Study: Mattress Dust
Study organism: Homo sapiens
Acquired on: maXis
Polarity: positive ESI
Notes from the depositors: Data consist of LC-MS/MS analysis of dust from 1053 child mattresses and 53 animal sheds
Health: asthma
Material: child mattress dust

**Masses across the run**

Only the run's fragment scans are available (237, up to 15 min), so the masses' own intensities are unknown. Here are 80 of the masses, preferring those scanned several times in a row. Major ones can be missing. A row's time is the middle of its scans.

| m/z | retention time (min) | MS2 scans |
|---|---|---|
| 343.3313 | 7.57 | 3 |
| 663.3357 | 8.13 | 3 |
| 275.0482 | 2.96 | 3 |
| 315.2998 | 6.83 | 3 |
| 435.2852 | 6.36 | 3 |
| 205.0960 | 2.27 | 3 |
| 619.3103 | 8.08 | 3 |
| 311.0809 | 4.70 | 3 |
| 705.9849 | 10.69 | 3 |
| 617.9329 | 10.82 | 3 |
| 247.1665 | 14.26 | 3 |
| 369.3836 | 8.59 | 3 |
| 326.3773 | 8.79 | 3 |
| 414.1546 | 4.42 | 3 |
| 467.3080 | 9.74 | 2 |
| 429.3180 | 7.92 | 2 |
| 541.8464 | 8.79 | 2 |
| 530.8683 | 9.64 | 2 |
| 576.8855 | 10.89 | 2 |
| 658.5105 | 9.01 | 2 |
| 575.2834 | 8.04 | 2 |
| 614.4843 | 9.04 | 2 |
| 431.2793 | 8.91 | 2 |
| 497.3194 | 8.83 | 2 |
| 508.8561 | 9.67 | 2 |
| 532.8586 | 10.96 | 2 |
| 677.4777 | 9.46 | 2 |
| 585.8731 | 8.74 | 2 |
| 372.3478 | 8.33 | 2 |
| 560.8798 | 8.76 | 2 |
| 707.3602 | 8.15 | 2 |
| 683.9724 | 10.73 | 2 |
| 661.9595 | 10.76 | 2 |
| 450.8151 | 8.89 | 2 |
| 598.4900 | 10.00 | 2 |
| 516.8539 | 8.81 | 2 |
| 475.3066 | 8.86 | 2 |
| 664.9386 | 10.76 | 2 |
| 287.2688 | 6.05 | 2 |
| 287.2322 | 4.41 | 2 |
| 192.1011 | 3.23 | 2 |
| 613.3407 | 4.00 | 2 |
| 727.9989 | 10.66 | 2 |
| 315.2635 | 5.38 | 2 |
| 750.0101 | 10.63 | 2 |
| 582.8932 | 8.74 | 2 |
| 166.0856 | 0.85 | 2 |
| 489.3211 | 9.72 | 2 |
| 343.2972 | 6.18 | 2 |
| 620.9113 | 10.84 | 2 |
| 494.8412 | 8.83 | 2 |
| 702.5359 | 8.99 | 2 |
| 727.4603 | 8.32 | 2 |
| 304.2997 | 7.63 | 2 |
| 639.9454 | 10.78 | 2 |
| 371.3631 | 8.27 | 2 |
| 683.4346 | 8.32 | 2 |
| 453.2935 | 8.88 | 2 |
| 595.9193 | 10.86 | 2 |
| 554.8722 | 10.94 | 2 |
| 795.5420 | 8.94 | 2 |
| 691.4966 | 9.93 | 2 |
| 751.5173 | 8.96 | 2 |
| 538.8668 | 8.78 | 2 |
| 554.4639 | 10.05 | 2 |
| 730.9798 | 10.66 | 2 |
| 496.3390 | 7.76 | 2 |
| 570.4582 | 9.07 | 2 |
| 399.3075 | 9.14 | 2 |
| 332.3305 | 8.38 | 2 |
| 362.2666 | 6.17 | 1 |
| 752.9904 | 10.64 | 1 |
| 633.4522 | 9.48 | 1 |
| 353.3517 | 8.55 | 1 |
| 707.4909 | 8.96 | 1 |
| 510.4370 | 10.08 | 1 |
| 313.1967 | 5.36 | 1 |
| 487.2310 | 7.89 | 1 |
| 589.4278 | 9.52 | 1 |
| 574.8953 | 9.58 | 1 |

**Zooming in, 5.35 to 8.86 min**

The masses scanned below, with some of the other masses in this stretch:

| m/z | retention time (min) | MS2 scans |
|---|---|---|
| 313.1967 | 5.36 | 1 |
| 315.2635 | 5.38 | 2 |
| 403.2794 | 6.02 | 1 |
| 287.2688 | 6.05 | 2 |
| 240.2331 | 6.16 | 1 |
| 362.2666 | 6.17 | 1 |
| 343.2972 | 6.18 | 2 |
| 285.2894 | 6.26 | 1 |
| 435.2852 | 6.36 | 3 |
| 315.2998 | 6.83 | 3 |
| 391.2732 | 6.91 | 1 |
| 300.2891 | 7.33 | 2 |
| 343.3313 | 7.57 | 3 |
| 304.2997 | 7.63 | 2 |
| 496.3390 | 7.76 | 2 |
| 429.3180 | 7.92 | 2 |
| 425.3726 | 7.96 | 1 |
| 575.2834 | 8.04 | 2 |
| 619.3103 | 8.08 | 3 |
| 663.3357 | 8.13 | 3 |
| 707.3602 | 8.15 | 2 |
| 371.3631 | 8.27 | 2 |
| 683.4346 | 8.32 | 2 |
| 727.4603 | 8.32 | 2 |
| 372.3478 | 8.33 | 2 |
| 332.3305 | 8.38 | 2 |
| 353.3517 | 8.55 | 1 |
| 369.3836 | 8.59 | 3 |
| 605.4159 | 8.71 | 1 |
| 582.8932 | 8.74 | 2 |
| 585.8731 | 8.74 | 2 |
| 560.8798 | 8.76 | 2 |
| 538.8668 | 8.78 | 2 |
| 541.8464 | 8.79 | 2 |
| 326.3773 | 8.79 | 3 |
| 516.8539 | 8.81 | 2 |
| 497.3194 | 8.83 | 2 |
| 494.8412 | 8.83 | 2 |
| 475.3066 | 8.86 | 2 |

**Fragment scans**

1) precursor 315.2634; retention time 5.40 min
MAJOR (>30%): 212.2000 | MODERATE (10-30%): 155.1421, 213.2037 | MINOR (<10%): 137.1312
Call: Tentatively 2-[3-(decanoylamino)propyl-dimethylazaniumyl]acetate, CCCCCCCCCC(=O)NCCC[N+](C)(C)CC(=O)[O-] (C17H34N2O3, [M+H]+). Confidence 0.54.
Peaks: 155.1421 = C10H19O+ loss of C7H16N2O2; 212.2000 = C13H26NO+ loss of C4H9NO2
Candidates for C17H34N2O3 [M+H]+, with the chance of each: 2-[3-(decanoylamino)propyl-dimethylazaniumyl]acetate, CCCCCCCCCC(=O)NCCC[N+](C)(C)CC(=O)[O-], p=0.54; something else, p=0.46

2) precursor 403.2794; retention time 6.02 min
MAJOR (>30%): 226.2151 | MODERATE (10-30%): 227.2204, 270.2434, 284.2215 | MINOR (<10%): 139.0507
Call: Best ion formula, uncertain: C20H39N2O6+. Confidence 0.67. Class: Carboxylic acids and derivatives.
Peaks: 139.0507 = C6H7N2O2+; 226.2151 = C14H28NO+ loss of C6H11NO5; 270.2434 = C16H32NO2+ loss of C4H7NO4; 284.2215 = C16H30NO3+ loss of C4H9NO3
Candidates for C20H38N2O6 [M+H]+, with the chance of each: CCCCCCCCCCCC(=O)N(CCO)CCN(CC(=O)O)CC(=O)O, p=0.28; CCCCCCCCCCCC(=O)NCCN(CCOCC(=O)O)CC(=O)O, p=0.10; something else, p=0.62

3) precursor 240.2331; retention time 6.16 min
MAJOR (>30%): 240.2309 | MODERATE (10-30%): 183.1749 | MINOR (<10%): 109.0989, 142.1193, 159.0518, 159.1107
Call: Best ion formula, uncertain: C15H30NO+. Possibly formed in the source. Confidence 0.79.
Peaks: 183.1749 = C12H23O+ loss of C3H7N; 240.2309 = C15H30NO+ (precursor)

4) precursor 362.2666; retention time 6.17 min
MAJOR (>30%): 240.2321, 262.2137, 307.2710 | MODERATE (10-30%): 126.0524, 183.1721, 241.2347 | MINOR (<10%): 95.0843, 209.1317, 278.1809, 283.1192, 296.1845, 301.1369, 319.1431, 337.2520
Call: Best ion formula, uncertain: C20H37NNaO3+. Another ion of the same compound would help confirm this. Confidence 0.88.
Peaks: 126.0524 = C4H9NNaO2+; 183.1721 = C12H23O+ loss of C8H14NNaO2; 240.2321 = C15H30NO+ loss of C5H7NaO2

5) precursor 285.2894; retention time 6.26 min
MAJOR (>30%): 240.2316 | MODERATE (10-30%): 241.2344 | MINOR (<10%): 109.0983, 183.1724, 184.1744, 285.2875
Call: [M+H]+ of C17H36N2O; probably N-[3-(Dimethylamino)propyl]dodecanamide, CCCCCCCCCCCC(=O)NCCCN(C)C or a near isomer. Confidence 0.90. Class: Fatty Acyls.
Peaks: 183.1724 = C12H23O+ loss of C5H14N2; 240.2316 = C15H30NO+ loss of C2H7N; 285.2875 = C17H37N2O+ (precursor)

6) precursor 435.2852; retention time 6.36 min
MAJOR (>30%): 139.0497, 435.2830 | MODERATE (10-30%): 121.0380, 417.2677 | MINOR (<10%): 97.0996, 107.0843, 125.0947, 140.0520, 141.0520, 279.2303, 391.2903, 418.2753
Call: C24H39N2O5+; most likely C24H38N2O5 as [M+H]+. No structure assigned. Confidence 0.83.
Peaks: 97.0996 = C7H13+; 107.0843 = C8H11+; 121.0380 = C6H5N2O+; 125.0947 = C8H13O+; 139.0497 = C6H7N2O2+; 435.2830 = C24H39N2O5+ (precursor)
Candidates for C24H38N2O5 [M+H]+, with the chance of each: O=C(O)CCCCCCCCCCCCCCCCC(=O)Nc1ncccc1C(=O)O (in silico), p=0.11; something else, p=0.89

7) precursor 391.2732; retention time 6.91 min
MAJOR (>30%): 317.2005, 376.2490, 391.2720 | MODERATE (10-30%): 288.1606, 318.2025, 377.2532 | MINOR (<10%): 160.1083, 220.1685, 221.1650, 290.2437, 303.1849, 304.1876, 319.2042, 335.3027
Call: Tentatively CCOCCN(CC)c1ccc(C=CC2=[N+](C)c3ccccc3C2(C)C)c(C)c1 (C26H35N2O, [M]+). Confidence 0.57.
Peaks: 220.1685 = C14H22NO+ loss of C12H13N; 303.1849 = C21H23N2+ loss of C5H12O; 317.2005 = C22H25N2+ loss of C4H10O; 391.2720 = C26H35N2O+ (precursor)
Candidates for C26H35N2O [M]+, with the chance of each: CCOCCN(CC)c1ccc(C=CC2=[N+](C)c3ccccc3C2(C)C)c(C)c1, p=0.57; something else, p=0.43

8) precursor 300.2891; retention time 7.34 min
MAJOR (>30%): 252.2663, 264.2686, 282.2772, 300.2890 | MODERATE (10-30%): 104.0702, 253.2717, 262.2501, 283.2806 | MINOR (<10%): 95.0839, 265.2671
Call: Composition C18H38NO2+; not identified further. A better scan would help confirm this. Confidence 0.95.
Peaks: 95.0839 = C7H11+; 104.0702 = C4H10NO2+ loss of C14H28; 252.2663 = C17H34N+ loss of CH4O2; 264.2686 = C18H34N+ loss of 2 H2O; 282.2772 = C18H36NO+ loss of H2O; 300.2890 = C18H38NO2+ (precursor)

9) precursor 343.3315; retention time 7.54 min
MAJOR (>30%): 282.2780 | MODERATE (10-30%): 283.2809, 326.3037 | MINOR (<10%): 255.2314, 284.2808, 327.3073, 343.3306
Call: C20H43N2O2+; most likely C20H42N2O2 as [M+H]+. No structure assigned. Confidence 0.99.
Peaks: 255.2314 = C16H31O2+ loss of C4H12N2; 282.2780 = C18H36NO+ loss of C2H7NO; 326.3037 = C20H40NO2+ loss of NH3; 343.3306 = C20H43N2O2+ (precursor)

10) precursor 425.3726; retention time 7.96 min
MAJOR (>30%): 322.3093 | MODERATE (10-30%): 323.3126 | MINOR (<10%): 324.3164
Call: [M+H]+ of C25H48N2O3; a weak lead is CCCCCCCCC=CCCCCCCCC(=O)NCCC[N+](C)(C)CC(=O)[O-] or something close to it. Confidence 0.69.
Peaks: 322.3093 = C21H40NO+ loss of C4H9NO2

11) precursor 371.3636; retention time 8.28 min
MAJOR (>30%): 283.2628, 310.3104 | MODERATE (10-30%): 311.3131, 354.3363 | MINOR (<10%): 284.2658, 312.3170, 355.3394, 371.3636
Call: C22H47N2O2+; most likely C22H46N2O2 as [M+H]+. No structure assigned. Confidence 0.99.
Peaks: 283.2628 = C18H35O2+ loss of C4H12N2; 310.3104 = C20H40NO+ loss of C2H7NO; 354.3363 = C22H44NO2+ loss of NH3; 371.3636 = C22H47N2O2+ (precursor)

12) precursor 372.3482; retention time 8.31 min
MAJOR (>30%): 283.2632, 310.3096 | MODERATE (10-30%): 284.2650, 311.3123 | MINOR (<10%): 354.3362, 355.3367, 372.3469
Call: C22H46NO3+; most likely C22H45NO3 as [M+H]+. No structure assigned. Confidence 0.82.
Peaks: 283.2632 = C18H35O2+ loss of C4H11NO; 310.3096 = C20H40NO+ loss of C2H6O2; 354.3362 = C22H44NO2+ loss of H2O; 372.3469 = C22H46NO3+ (precursor)
Candidates for C22H46NO3 [M]+, with the chance of each: 2-hexadecanoyloxyethyl-(2-hydroxyethyl)-dimethylazanium, CCCCCCCCCCCCCCCC(=O)OCC[N+](C)(C)CCO, p=0.11; something else, p=0.89

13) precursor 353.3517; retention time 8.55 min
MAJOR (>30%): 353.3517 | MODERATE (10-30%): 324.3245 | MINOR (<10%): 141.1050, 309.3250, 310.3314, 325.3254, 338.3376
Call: C22H45N2O+; most likely C22H44N2O as [M+H]+. No structure assigned. Confidence 0.78.
Peaks: 309.3250 = C20H41N2+ loss of C2H4O; 324.3245 = C21H42NO+ loss of CH3N; 353.3517 = C22H45N2O+ (precursor)
Candidates, with the chance of each: 2-(2-heptadecyl-4,5-dihydroimidazol-1-yl)ethanol, CCCCCCCCCCCCCCCCCC1=NCCN1CCO as [M+H]+, p=0.43; CCCCCCCCCCCCCCCC1=NCC[N+]1(CC)CCO as [M]+, p=0.04; something else, p=0.53

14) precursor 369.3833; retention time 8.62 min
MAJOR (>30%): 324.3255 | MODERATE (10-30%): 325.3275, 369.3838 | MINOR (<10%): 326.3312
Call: [M+H]+ of C23H48N2O; probably Stearamidopropyl dimethylamine, CCCCCCCCCCCCCCCCCC(=O)NCCCN(C)C or a near isomer. Confidence 0.80. Class: Fatty Acyls.
Peaks: 324.3255 = C21H42NO+ loss of C2H7N; 369.3838 = C23H49N2O+ (precursor)

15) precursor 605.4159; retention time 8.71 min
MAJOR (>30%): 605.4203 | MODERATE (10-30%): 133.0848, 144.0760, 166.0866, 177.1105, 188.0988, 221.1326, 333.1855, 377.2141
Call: [M+Na]+ of C30H62O10; probably Polidocanol, CCCCCCCCCCCCOCCOCCOCCOCCOCCOCCOCCOCCOCCO or a near isomer. A better scan would help confirm this. Confidence 0.73.
Peaks: 133.0848 = C6H13O3+; 221.1326 = C17H17+; 333.1855 = C14H30NaO7+; 377.2141 = C16H34NaO8+; 605.4203 = C30H62NaO10+ (precursor)

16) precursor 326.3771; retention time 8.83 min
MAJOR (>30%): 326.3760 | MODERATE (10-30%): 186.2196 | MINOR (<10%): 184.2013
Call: [M]+ of C22H48N; a weak lead is Didecyl-dimethylammonium, CCCCCCCCCC[N+](C)(C)CCCCCCCCCC or something close to it. Confidence 0.63. Class: Organonitrogen compounds. A better scan would help confirm this.
Peaks: 186.2196 = C12H28N+ loss of C10H20; 326.3760 = C22H48N+ (precursor)

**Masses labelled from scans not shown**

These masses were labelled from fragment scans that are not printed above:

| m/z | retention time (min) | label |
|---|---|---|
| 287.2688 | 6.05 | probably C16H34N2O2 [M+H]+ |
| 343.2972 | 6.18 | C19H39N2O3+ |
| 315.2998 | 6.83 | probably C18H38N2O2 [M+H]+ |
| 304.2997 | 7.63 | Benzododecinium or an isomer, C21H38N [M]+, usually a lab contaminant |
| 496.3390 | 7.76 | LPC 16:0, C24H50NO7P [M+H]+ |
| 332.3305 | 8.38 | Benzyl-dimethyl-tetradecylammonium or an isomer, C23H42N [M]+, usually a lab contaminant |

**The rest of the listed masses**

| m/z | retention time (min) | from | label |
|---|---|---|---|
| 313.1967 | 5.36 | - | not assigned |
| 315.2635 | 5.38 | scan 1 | tentatively 2-[3-(decanoylamino)propyl-dimethylazaniumyl]acetate, C17H34N2O3 [M+H]+, usually a lab contaminant |
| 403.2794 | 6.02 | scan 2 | tentatively C20H39N2O6+ |
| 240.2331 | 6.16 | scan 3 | tentatively C15H30NO+ |
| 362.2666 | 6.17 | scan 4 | tentatively C20H37NNaO3+ |
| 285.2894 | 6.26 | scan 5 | likely N-[3-(Dimethylamino)propyl]dodecanamide or an isomer, C17H36N2O [M+H]+, usually a lab contaminant |
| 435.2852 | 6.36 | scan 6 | probably C24H38N2O5 [M+H]+ |
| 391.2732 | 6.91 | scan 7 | tentatively CCOCCN(CC)c1ccc(C=CC2=[N+](C)c3ccccc3C2(C)C)c(C)c1, C26H35N2O [M]+ |
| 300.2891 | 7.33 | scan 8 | probably C18H38NO2+ |
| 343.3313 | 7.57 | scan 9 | probably C20H42N2O2 [M+H]+ |
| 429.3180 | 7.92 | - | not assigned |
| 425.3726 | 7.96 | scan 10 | tentatively CCCCCCCCC=CCCCCCCCC(=O)NCCC[N+](C)(C)CC(=O)[O-] or an isomer, C25H48N2O3 [M+H]+, usually a lab contaminant |
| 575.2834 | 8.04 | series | probably an ethoxylated polymer, one of a series with steps of C2H4O |
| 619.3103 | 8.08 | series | probably an ethoxylated polymer, one of a series with steps of C2H4O |
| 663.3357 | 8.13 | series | probably an ethoxylated polymer, one of a series with steps of C2H4O |
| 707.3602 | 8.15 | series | probably an ethoxylated polymer, one of a series with steps of C2H4O |
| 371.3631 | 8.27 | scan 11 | probably C22H46N2O2 [M+H]+ |
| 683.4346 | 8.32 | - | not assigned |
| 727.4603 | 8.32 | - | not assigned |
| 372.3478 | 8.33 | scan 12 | probably C22H45NO3 [M+H]+ |
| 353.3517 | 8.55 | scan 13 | probably C22H44N2O [M+H]+ |
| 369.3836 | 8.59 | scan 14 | likely Stearamidopropyl dimethylamine or an isomer, C23H48N2O [M+H]+, usually a lab contaminant |
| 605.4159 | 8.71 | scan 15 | likely Polidocanol or an isomer, C30H62O10 [M+Na]+, usually a lab contaminant |
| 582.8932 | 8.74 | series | probably an ethoxylated polymer, one of a series with steps of C2H4O |
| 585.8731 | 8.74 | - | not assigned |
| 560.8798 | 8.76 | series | probably an ethoxylated polymer, one of a series with steps of C2H4O |
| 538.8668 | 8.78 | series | probably an ethoxylated polymer, one of a series with steps of C2H4O |
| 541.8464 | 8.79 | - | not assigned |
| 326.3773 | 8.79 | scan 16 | tentatively Didecyl-dimethylammonium or an isomer, C22H48N [M]+, usually a lab contaminant |
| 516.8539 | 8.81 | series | probably an ethoxylated polymer, one of a series with steps of C2H4O |
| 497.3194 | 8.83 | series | probably an ethoxylated polymer, one of a series with steps of C2H4O |
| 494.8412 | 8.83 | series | probably an ethoxylated polymer, one of a series with steps of C2H4O |
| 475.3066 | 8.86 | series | probably an ethoxylated polymer, one of a series with steps of C2H4O |